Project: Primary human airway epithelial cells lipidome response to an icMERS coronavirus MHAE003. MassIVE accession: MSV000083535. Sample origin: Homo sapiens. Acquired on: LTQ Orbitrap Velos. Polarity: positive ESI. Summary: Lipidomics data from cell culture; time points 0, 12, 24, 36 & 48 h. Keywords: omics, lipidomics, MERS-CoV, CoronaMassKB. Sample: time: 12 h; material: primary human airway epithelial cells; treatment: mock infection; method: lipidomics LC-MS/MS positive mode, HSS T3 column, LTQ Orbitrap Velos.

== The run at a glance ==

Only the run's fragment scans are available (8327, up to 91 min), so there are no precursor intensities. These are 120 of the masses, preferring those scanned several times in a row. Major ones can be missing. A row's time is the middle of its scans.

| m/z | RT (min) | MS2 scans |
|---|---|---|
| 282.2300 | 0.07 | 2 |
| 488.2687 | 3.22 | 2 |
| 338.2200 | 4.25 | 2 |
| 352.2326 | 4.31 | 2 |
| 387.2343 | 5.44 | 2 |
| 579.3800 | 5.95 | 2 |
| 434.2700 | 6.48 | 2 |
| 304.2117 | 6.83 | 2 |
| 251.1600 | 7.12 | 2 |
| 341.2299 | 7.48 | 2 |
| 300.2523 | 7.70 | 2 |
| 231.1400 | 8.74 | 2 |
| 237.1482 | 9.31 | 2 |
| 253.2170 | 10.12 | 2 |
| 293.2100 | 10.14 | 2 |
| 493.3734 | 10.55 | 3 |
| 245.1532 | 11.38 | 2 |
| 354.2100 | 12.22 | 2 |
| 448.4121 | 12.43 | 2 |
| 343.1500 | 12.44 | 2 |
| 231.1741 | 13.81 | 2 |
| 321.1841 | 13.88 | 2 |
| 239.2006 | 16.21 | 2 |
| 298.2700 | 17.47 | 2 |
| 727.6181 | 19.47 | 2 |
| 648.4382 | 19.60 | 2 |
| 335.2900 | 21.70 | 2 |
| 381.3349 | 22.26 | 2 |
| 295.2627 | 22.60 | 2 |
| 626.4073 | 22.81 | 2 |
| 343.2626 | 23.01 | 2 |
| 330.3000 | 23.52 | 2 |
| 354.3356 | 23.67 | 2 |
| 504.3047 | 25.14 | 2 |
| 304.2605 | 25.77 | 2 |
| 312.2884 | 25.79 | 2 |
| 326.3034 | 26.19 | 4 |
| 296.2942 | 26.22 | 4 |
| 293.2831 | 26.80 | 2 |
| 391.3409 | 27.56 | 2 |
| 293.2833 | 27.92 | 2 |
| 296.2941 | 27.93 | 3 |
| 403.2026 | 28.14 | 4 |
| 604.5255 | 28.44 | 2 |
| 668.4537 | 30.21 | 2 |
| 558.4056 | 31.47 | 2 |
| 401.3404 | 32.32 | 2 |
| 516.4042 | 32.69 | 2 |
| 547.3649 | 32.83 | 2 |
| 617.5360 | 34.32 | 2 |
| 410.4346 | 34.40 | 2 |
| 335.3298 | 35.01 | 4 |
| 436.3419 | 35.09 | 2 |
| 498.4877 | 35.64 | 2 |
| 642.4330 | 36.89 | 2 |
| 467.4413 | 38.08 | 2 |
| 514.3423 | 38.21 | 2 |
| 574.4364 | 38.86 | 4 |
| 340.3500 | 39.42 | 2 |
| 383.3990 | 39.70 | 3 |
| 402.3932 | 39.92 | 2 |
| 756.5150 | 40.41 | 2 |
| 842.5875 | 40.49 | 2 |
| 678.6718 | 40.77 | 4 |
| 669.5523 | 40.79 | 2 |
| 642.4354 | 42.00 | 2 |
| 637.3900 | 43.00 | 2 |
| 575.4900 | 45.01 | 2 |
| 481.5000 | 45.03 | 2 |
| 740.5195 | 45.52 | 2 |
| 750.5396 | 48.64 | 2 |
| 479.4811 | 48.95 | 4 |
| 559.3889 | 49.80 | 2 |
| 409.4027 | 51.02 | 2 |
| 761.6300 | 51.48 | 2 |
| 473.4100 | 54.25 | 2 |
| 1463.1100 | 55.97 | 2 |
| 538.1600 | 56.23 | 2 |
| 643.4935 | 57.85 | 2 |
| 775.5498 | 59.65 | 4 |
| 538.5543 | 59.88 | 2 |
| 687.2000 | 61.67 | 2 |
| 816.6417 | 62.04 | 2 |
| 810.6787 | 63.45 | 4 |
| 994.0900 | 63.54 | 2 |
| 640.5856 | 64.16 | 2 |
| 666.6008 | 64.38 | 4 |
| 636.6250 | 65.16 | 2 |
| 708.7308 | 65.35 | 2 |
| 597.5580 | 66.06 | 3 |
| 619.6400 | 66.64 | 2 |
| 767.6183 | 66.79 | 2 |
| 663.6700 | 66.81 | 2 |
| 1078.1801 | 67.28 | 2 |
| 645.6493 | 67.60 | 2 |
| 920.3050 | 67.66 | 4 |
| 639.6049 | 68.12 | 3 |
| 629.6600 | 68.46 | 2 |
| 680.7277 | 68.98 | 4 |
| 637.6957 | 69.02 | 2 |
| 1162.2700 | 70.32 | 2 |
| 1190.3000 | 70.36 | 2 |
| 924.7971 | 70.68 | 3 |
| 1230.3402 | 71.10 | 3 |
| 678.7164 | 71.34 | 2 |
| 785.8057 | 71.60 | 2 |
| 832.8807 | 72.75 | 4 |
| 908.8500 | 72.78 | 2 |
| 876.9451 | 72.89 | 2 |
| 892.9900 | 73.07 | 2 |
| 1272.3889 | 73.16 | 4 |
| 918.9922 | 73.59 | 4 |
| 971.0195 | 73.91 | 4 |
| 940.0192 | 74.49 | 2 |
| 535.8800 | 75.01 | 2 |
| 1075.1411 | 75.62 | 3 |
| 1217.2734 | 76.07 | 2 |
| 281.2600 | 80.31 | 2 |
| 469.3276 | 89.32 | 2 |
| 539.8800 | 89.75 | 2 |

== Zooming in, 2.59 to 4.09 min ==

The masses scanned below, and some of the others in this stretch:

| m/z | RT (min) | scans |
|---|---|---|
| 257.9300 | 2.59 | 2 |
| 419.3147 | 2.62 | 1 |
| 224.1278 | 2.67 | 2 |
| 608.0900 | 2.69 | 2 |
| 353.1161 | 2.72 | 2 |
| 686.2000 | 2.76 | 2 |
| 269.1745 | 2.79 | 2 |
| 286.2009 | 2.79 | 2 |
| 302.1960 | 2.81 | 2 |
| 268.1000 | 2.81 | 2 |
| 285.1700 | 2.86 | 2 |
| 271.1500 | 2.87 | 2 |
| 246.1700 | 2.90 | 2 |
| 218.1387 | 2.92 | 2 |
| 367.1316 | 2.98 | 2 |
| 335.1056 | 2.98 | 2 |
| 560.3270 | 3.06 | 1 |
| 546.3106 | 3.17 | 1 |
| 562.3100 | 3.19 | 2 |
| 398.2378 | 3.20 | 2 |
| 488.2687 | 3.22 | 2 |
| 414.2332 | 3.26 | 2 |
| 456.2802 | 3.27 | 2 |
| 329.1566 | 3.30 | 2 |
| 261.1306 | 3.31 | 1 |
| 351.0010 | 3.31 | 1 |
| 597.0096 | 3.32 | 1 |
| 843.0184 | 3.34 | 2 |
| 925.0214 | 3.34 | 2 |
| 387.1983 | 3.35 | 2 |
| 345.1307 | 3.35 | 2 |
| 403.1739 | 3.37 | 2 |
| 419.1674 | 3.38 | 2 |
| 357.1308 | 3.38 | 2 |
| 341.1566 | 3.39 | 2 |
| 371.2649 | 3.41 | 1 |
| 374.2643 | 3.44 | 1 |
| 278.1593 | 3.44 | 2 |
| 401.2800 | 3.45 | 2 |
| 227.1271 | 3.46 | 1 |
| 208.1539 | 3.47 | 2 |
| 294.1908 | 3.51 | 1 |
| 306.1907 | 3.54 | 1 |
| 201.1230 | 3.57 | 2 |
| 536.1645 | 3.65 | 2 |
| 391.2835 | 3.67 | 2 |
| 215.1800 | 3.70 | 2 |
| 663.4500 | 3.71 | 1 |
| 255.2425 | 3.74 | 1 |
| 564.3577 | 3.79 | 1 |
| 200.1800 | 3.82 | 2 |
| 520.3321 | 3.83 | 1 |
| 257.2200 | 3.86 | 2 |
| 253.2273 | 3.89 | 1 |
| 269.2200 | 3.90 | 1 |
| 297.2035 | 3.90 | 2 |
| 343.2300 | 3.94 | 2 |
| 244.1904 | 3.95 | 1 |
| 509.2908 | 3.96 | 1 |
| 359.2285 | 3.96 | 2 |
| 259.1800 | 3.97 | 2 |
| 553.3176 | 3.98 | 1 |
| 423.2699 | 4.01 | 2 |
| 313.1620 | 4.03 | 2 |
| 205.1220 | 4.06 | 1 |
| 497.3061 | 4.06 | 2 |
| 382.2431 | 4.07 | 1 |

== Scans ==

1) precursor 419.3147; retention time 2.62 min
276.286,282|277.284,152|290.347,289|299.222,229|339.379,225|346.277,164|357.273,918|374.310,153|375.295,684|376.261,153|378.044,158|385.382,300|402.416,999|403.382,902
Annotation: Tentative composition C26H43O4+. Some main peaks are unassigned, so the spectrum may be mixed.

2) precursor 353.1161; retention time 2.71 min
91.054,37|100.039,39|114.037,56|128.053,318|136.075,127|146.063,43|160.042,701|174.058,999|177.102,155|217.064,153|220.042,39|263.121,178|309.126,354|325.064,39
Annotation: [M+H]+ of C16H20N2O5S; best candidate, uncertain: Benzylpenicilloic acid, CC1(C)SC(C(NC(=O)Cc2ccccc2)C(=O)O)NC1C(=O)O. Class: Carboxylic acids and derivatives.
Structure candidates for C16H20N2O5S [M+H]+, most likely first:
  Benzylpenicilloic acid, CC1(C)SC(C(NC(=O)Cc2ccccc2)C(=O)O)NC1C(=O)O: 0.69
  CC1(C)C(C(=O)O)N2C(=O)C(NC(=O)Cc3ccccc3)C2[SH]1O: 0.07
  none of these: 0.24
Fragment ions:
  309.126 = C15H21N2O3S+ (loss of CO2)
  263.121 = C14H19N2OS+ (loss of C2H2O4)
  217.064 = C8H13N2O3S+
  177.102 = C10H13N2O+
  174.058 = C7H12NO2S+
  160.042 = C6H10NO2S+
  146.063 = C6H12NOS+
  136.075 = C8H10NO+
  128.053 = C6H10NS+
  114.037 = C5H8NS+

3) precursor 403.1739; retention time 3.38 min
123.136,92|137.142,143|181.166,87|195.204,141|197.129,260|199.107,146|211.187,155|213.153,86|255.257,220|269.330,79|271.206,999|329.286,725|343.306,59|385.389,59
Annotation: Tentative composition C22H27O7+. Some main peaks are unassigned, so the spectrum may be mixed.

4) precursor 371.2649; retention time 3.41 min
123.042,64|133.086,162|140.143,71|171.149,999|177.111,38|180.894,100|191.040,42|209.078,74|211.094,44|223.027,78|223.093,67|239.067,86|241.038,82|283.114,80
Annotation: Reads as siloxane background ion. This scan alone may not settle the call.

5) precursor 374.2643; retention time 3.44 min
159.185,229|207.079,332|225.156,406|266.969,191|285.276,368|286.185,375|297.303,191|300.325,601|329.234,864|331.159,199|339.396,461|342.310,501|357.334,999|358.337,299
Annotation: Fragments with one fitting formula: 159.185 C9H23N2+. Formula: undetermined. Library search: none.

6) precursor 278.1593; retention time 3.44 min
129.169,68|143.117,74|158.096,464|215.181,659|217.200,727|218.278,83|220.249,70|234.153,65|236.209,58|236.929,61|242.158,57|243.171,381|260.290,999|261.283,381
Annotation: Tentative composition C12H24NO6+. Another ion of the same compound would help confirm this. Some main peaks are unassigned, so the spectrum may be mixed.

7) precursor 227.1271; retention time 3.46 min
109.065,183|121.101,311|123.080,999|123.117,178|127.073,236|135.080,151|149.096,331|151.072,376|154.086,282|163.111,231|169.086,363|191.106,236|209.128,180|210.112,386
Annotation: Ion C12H19O4+, likely [M+H]+ of C12H18O4; structure open.
Fragment ions:
  191.106 = C12H15O2+ (loss of 2 H2O)
  169.086 = C9H13O3+ (loss of C3H6O)
  163.111 = C11H15O+ (loss of CH2O2 + H2O)
  149.096 = C10H13O+ (loss of C2H6O3)
  135.080 = C9H11O+ (loss of C3H8O3)
  123.117 = C9H15+
  123.080 = C8H11O+
  121.101 = C9H13+
  109.065 = C7H9O+

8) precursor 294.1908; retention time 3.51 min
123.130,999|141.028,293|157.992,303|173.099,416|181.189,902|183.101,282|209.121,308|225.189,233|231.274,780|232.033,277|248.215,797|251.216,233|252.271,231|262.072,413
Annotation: Formula: undetermined. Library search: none.

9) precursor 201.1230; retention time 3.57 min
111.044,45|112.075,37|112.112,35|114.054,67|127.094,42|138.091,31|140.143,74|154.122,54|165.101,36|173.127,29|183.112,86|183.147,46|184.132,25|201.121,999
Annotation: Precursor loses H2O to 183.112, 2 H2O to 165.101. Fragments with one fitting formula: 114.054 C5H8NO2+, 112.112 C7H14N+, 111.044 C6H7O2+. Formula: undetermined. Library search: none.

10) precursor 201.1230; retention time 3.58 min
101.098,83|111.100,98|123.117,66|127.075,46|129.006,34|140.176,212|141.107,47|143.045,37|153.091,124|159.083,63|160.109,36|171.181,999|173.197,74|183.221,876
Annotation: Tentative composition C9H17N2O3+. This scan alone may not settle the call. Some main peaks are unassigned, so the spectrum may be mixed.

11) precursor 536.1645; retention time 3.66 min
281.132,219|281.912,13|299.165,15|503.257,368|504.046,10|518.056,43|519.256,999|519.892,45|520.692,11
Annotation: Reads as siloxane background ion. This scan alone may not settle the call.

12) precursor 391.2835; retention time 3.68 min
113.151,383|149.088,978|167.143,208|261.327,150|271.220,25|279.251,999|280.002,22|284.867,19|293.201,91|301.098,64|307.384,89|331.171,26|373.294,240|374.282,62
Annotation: Ion formula C24H39O4+; adduct and structure open. This scan alone may not settle the call. Some main peaks are unassigned, so the spectrum may be mixed.

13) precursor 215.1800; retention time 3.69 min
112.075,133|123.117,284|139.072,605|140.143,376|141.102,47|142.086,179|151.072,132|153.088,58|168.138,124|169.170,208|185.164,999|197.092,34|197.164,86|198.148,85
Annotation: Fragments with one fitting formula: 123.117 C9H15+. Formula: undetermined. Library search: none.

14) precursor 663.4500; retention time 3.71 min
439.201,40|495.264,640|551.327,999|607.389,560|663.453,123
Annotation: [M+H]+ of C42H63O4P, probably Tris(2,4-di-tert-butylphenyl)phosphate, CC(C)(C)c1ccc(OP(=O)(Oc2ccc(C(C)(C)C)cc2C(C)(C)C)Oc2ccc(C(C)(C)C)cc2C(C)(C)C)c(C(C)(C)C)c1. Class: Organic phosphoric acids and derivatives.
Structure candidates for C42H63O4P [M+H]+, most likely first:
  Tris(2,4-di-tert-butylphenyl)phosphate, CC(C)(C)c1ccc(OP(=O)(Oc2ccc(C(C)(C)C)cc2C(C)(C)C)Oc2ccc(C(C)(C)C)cc2C(C)(C)C)c(C(C)(C)C)c1: 0.80
  tris(3,5-ditert-butylphenyl) phosphate, CC(C)(C)c1cc(OP(=O)(Oc2cc(C(C)(C)C)cc(C(C)(C)C)c2)Oc2cc(C(C)(C)C)cc(C(C)(C)C)c2)cc(C(C)(C)C)c1: 0.04
  none of these: 0.16
Fragment ions:
  663.453 = precursor
  607.389 = C38H56O4P+ (loss of C4H8)
  551.327 = C34H48O4P+
  495.264 = C30H40O4P+

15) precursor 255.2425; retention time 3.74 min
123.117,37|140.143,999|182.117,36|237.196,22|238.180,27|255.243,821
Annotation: Ion formula C15H31N2O+; adduct and structure open.
Fragment ions:
  255.243 = precursor
  140.143 = C9H18N+

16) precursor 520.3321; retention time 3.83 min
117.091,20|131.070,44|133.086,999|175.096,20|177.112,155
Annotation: [M+NH4]+ of C22H46O12, probably undecaethylene glycol, OCCOCCOCCOCCOCCOCCOCCOCCOCCOCCOCCO. Class: Organooxygen compounds.
Structure candidates for C22H46O12 [M+NH4]+, most likely first:
  undecaethylene glycol, OCCOCCOCCOCCOCCOCCOCCOCCOCCOCCOCCO: 0.87
  none of these: 0.13
Fragment ions:
  177.112 = C8H17O4+ from *CCOCCOCCOCCO
  133.086 = C6H13O3+ from *CCOCCOCCO
  131.070 = C6H11O3+

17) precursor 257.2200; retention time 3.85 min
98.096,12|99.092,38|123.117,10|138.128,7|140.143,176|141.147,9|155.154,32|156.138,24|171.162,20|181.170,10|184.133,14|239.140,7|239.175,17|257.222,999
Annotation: Ion C14H29N2O2+, likely [M+H]+ of C14H28N2O2; structure open.
Fragment ions:
  257.222 = precursor
  184.133 = C10H18NO2+ (loss of C4H11N)
  181.170 = C11H21N2+ (loss of C3H8O2)
  156.138 = C9H18NO+
  155.154 = C9H19N2+
  140.143 = C9H18N+
  123.117 = C9H15+
  99.092 = C5H11N2+
  98.096 = C6H12N+

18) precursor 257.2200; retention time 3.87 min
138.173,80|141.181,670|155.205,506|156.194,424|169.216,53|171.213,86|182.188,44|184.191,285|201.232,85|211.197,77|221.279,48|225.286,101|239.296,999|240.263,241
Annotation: Tentative composition C14H29N2O2+. This scan alone may not settle the call. Some main peaks are unassigned, so the spectrum may be mixed.

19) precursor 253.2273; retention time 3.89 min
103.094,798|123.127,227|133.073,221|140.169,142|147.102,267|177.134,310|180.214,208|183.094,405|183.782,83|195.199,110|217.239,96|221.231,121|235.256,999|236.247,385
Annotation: Tentative composition C15H29N2O+. This scan alone may not settle the call. Some main peaks are unassigned, so the spectrum may be mixed.

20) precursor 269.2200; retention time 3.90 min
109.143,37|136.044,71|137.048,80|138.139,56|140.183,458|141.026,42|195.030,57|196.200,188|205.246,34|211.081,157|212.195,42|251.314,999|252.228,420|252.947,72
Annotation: Tentative composition C15H29N2O2+. This scan alone may not settle the call. Some main peaks are unassigned, so the spectrum may be mixed.

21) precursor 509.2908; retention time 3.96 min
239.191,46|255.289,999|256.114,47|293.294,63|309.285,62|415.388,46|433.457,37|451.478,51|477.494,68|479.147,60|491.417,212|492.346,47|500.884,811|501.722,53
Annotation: Ion formula C22H46NaO11+; adduct and structure open. Another ion of the same compound would help confirm this.

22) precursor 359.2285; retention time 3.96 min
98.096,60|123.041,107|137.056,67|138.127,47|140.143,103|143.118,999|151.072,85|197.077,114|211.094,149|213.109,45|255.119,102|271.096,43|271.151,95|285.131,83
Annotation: Fragments with one fitting formula: 140.143 C9H18N+, 98.096 C6H12N+. Formula: undetermined. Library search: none.

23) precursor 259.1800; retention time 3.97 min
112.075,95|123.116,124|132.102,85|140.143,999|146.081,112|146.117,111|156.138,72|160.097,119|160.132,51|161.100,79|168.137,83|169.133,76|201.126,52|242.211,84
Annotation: Tentative composition C16H23N2O+.
Fragment ions:
  201.126 = C14H17O+ (loss of C2H6N2)
  169.133 = C9H17N2O+ (loss of C7H6)
  168.137 = C10H18NO+ (loss of C6H5N)
  156.138 = C9H18NO+
  140.143 = C9H18N+
  123.116 = C9H15+
  112.075 = C6H10NO+

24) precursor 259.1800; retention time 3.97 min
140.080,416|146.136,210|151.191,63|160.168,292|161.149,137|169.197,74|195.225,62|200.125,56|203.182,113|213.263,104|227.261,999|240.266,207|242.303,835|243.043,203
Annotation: Tentative composition C16H23N2O+. This scan alone may not settle the call. Some main peaks are unassigned, so the spectrum may be mixed.

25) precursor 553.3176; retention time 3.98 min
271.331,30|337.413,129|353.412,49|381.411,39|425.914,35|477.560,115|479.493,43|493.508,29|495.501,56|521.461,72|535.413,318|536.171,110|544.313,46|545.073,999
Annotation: Tentative composition C24H50NaO12+. Another ion of the same compound would help confirm this.

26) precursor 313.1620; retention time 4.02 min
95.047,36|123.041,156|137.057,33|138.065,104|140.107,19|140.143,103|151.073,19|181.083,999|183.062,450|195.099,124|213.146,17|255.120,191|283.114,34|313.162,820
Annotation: Ion C14H26NaO6+, likely [M+Na]+ of C14H26O6; structure open.
Fragment ions:
  313.162 = precursor
  255.120 = C11H20NaO5+ (loss of C3H6O)
  195.099 = C9H16NaO3+
  183.062 = C7H12NaO4+
  181.083 = C8H14NaO3+
  123.041 = C5H8NaO2+

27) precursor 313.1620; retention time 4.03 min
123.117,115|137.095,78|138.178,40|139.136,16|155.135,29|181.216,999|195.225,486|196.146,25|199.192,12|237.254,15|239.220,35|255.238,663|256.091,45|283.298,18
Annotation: Tentative composition C14H26NaO6+. This scan alone may not settle the call. Some main peaks are unassigned, so the spectrum may be mixed.

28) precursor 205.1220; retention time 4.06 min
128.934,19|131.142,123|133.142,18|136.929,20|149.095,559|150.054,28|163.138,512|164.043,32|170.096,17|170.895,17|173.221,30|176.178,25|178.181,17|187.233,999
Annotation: Tentative composition C13H17O2+. This scan alone may not settle the call. Some main peaks are unassigned, so the spectrum may be mixed.

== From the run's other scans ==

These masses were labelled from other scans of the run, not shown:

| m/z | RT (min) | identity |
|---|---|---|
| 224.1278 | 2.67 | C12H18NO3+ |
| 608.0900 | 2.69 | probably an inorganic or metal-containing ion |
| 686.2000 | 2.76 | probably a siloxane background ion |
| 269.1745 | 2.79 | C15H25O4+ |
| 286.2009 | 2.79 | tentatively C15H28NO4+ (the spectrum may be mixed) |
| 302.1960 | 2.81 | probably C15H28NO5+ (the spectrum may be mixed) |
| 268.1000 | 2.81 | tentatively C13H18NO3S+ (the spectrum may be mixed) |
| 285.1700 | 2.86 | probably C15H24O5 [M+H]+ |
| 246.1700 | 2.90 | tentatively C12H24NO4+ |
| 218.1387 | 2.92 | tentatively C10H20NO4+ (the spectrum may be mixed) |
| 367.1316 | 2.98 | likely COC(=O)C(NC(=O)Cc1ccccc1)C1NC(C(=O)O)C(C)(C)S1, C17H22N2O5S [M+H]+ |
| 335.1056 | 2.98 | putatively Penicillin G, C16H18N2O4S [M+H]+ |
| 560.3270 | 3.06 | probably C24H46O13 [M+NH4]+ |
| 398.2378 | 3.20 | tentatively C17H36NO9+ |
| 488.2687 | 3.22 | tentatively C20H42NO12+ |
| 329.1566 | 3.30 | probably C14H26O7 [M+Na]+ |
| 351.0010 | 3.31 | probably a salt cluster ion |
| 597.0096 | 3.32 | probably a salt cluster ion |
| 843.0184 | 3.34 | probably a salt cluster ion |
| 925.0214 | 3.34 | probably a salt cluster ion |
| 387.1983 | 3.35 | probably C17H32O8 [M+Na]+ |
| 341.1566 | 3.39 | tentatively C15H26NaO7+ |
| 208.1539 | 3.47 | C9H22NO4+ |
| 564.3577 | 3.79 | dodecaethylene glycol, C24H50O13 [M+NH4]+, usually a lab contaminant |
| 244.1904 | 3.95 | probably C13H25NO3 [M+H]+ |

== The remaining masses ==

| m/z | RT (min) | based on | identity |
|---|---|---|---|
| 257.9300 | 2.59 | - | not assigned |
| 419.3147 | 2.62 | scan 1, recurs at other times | tentatively C26H43O4+ (the spectrum may be mixed) (perhaps background, or a peak's tail) |
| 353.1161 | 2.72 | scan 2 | tentatively Benzylpenicilloic acid, C16H20N2O5S [M+H]+ |
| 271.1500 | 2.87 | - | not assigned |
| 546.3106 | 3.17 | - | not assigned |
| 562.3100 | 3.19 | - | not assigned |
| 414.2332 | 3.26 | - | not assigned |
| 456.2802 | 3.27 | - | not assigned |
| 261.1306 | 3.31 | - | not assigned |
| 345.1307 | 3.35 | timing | probably [M+K]+ of the molecule that gives 329.1566 (C14H26O7) |
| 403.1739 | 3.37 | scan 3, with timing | tentatively C22H27O7+ (the spectrum may be mixed), though it may just be [M+K]+ of the molecule that gives 387.1983 (C17H32O8) |
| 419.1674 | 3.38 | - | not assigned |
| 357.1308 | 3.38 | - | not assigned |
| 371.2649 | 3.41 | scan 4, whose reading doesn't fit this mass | not assigned |
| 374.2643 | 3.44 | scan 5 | not assigned |
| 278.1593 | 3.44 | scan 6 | tentatively C12H24NO6+ (the spectrum may be mixed) |
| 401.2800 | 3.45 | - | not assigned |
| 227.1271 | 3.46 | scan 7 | probably C12H18O4 [M+H]+ |
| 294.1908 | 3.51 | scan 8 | not assigned |
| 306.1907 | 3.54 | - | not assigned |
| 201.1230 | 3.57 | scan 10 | tentatively C9H17N2O3+ (the spectrum may be mixed) |
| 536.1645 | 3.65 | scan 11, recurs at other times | probably a siloxane background ion (perhaps background, or a peak's tail) |
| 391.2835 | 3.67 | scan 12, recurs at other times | probably C24H39O4+ (the spectrum may be mixed) (perhaps background, or a peak's tail) |
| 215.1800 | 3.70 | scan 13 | not assigned |
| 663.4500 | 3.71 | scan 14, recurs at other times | likely Tris(2,4-di-tert-butylphenyl)phosphate, C42H63O4P [M+H]+, usually a lab contaminant (perhaps background, or a peak's tail) |
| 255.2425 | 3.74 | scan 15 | C15H31N2O+ |
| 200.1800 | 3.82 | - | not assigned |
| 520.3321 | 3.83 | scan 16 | likely undecaethylene glycol, C22H46O12 [M+NH4]+, usually a lab contaminant |
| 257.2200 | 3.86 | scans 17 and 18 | probably C14H28N2O2 [M+H]+ |
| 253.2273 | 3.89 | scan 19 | tentatively C15H29N2O+ (the spectrum may be mixed) |
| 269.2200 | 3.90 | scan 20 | tentatively C15H29N2O2+ (the spectrum may be mixed) |
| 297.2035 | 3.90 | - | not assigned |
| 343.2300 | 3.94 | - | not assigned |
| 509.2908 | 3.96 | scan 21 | probably C22H46NaO11+ |
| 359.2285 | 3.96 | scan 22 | not assigned |
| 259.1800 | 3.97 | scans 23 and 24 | tentatively C16H23N2O+ |
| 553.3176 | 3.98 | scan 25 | tentatively C24H50NaO12+ |
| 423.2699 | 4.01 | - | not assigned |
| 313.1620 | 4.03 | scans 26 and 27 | probably C14H26O6 [M+Na]+ |
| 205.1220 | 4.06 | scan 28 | tentatively C13H17O2+ (the spectrum may be mixed) |
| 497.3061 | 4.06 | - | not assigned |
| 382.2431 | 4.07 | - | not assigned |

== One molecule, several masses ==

- At 3.30 min, 2 masses probably come from one molecule, C14H26O7: 329.1566 [M+Na]+ and 345.1307 [M+K]+.